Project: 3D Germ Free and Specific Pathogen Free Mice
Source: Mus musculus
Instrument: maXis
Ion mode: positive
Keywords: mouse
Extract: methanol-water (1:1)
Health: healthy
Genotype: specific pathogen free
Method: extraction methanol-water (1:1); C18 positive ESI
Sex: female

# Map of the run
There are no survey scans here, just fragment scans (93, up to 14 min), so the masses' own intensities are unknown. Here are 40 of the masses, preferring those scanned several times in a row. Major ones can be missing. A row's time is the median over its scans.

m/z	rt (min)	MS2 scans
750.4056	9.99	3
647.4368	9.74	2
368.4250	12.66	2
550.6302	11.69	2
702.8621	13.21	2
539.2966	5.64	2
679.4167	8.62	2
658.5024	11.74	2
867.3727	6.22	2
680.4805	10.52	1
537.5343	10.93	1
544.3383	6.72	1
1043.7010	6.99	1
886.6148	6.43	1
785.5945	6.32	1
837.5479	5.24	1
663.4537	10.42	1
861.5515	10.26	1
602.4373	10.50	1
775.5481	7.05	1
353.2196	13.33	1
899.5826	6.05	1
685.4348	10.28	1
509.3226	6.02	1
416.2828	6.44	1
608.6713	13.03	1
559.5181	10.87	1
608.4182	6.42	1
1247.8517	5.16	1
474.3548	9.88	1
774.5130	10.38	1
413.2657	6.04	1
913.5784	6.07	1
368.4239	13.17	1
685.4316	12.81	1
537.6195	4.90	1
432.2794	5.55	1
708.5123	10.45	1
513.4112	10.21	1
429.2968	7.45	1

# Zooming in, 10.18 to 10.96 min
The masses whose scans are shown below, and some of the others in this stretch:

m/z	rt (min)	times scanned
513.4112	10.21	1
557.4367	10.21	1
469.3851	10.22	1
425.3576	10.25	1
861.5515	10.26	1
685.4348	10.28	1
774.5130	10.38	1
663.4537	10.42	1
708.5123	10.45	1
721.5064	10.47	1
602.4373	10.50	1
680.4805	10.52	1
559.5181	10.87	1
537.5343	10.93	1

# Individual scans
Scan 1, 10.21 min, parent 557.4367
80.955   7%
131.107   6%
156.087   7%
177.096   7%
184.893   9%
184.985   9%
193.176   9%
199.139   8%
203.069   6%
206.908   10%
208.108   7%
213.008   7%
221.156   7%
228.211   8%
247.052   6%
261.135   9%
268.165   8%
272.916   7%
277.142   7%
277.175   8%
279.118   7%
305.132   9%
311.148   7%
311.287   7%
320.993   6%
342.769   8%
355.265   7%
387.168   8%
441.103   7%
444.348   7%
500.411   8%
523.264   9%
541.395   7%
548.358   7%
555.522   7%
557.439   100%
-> Best ion formula, uncertain: C30H62NaO7+. Another ion of the same compound would help confirm this.

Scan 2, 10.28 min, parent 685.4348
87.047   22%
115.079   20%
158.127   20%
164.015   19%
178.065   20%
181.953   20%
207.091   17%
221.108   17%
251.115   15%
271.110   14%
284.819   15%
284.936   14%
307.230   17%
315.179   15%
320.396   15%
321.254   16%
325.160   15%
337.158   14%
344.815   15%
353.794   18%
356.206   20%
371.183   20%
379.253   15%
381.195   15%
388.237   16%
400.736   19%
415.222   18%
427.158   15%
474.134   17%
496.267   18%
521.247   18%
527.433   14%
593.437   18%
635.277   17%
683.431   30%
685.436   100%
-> The ion is C42H63NaO4P+. Another ion of the same compound would help confirm this. Much of the strong signal is not assigned to this ion.

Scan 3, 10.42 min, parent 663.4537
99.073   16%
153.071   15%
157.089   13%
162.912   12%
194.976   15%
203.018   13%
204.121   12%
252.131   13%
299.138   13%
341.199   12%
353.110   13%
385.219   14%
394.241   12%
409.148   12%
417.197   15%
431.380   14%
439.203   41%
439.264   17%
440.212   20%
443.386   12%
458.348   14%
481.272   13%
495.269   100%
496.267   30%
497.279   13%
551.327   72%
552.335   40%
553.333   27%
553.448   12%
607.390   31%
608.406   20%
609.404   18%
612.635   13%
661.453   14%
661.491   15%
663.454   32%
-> [M+H]+ of C42H63O4P; probably Tris(2,4-di-tert-butylphenyl)phosphate, CC(C)(C)c1ccc(OP(=O)(Oc2ccc(C(C)(C)C)cc2C(C)(C)C)Oc2ccc(C(C)(C)C)cc2C(C)(C)C)c(C(C)(C)C)c1 or a near isomer.

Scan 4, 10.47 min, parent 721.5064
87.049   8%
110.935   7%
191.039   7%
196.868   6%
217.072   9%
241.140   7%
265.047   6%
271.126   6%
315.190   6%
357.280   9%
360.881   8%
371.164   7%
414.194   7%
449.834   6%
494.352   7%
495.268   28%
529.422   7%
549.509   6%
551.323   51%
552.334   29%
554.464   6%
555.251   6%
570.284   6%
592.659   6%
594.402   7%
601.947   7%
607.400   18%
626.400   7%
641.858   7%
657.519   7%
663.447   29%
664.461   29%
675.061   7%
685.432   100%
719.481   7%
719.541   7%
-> Best ion formula, uncertain: C44H70N2O4P+. Another ion of the same compound would help confirm this.

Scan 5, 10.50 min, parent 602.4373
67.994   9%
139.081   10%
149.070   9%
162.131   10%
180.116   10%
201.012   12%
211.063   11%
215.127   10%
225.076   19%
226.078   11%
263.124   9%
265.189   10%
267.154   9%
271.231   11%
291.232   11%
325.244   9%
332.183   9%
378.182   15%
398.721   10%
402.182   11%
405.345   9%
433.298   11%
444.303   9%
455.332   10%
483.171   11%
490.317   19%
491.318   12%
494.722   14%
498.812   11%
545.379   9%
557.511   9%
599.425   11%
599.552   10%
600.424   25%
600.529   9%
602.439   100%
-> Best ion formula, uncertain: C34H61NNaO6+. This scan alone may not settle the call.

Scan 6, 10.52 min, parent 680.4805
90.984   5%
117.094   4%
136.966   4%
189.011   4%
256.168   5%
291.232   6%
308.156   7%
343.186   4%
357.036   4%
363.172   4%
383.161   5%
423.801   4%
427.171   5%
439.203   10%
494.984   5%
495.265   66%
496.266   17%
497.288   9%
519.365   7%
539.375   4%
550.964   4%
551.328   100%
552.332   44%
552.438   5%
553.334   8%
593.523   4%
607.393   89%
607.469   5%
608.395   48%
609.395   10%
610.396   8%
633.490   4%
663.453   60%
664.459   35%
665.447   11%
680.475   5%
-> [M+NH4]+ of C42H63O4P, probably Tris(2,4-di-tert-butylphenyl)phosphate, CC(C)(C)c1ccc(OP(=O)(Oc2ccc(C(C)(C)C)cc2C(C)(C)C)Oc2ccc(C(C)(C)C)cc2C(C)(C)C)c(C(C)(C)C)c1. Class: Organic phosphoric acids and derivatives.
Peak assignments: 680.475 precursor; 664.459 C42H65O4P+•; 663.453 C42H64O4P+ (loss of NH3); 607.393 C38H56O4P+ (loss of C4H11N); 551.328 C34H48O4P+; 495.265 C30H40O4P+; 439.203 C26H32O4P+; 363.172 C20H28O4P+; 256.168 C10H27NO4P+
Possible structures for C42H63O4P [M+NH4]+ (probability): 80% Tris(2,4-di-tert-butylphenyl)phosphate, CC(C)(C)c1ccc(OP(=O)(Oc2ccc(C(C)(C)C)cc2C(C)(C)C)Oc2ccc(C(C)(C)C)cc2C(C)(C)C)c(C(C)(C)C)c1; 20% none of these

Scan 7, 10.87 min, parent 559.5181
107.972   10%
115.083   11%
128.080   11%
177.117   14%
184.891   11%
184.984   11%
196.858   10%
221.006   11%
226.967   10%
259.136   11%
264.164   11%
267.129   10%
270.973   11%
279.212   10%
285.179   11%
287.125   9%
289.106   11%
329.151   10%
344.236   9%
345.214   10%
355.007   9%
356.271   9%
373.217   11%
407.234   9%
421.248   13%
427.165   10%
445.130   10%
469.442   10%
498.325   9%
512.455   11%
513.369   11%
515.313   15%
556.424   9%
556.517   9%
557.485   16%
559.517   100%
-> Best ion formula, uncertain: C34H68N2NaO2+. Another ion of the same compound would help confirm this.

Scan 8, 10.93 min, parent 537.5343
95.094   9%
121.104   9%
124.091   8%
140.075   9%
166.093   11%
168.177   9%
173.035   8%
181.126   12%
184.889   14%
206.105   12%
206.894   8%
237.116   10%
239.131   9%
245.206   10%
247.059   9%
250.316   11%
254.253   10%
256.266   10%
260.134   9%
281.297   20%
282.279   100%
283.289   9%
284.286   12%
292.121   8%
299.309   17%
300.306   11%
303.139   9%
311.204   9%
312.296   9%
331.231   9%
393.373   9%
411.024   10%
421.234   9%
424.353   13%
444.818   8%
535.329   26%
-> Best ion formula, uncertain: C34H69N2O2+.

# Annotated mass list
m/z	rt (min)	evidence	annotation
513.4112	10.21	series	probably an ethoxylated polymer, one of a series with steps of C2H4O
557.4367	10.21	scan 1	tentatively C30H62NaO7+, in a PEG-type series, so probably a contaminant
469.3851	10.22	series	probably an ethoxylated polymer, one of a series with steps of C2H4O
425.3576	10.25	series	probably an ethoxylated polymer, one of a series with steps of C2H4O
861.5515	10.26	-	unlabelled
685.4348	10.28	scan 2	probably C42H63NaO4P+ (the spectrum may be mixed)
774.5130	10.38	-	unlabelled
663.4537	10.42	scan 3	likely Tris(2,4-di-tert-butylphenyl)phosphate or an isomer, C42H63O4P [M+H]+, usually a lab contaminant
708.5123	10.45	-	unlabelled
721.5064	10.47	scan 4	tentatively C44H70N2O4P+
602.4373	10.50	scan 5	tentatively C34H61NNaO6+
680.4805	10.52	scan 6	likely Tris(2,4-di-tert-butylphenyl)phosphate, C42H63O4P [M+NH4]+, usually a lab contaminant
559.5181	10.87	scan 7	tentatively C34H68N2NaO2+
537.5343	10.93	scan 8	tentatively C34H69N2O2+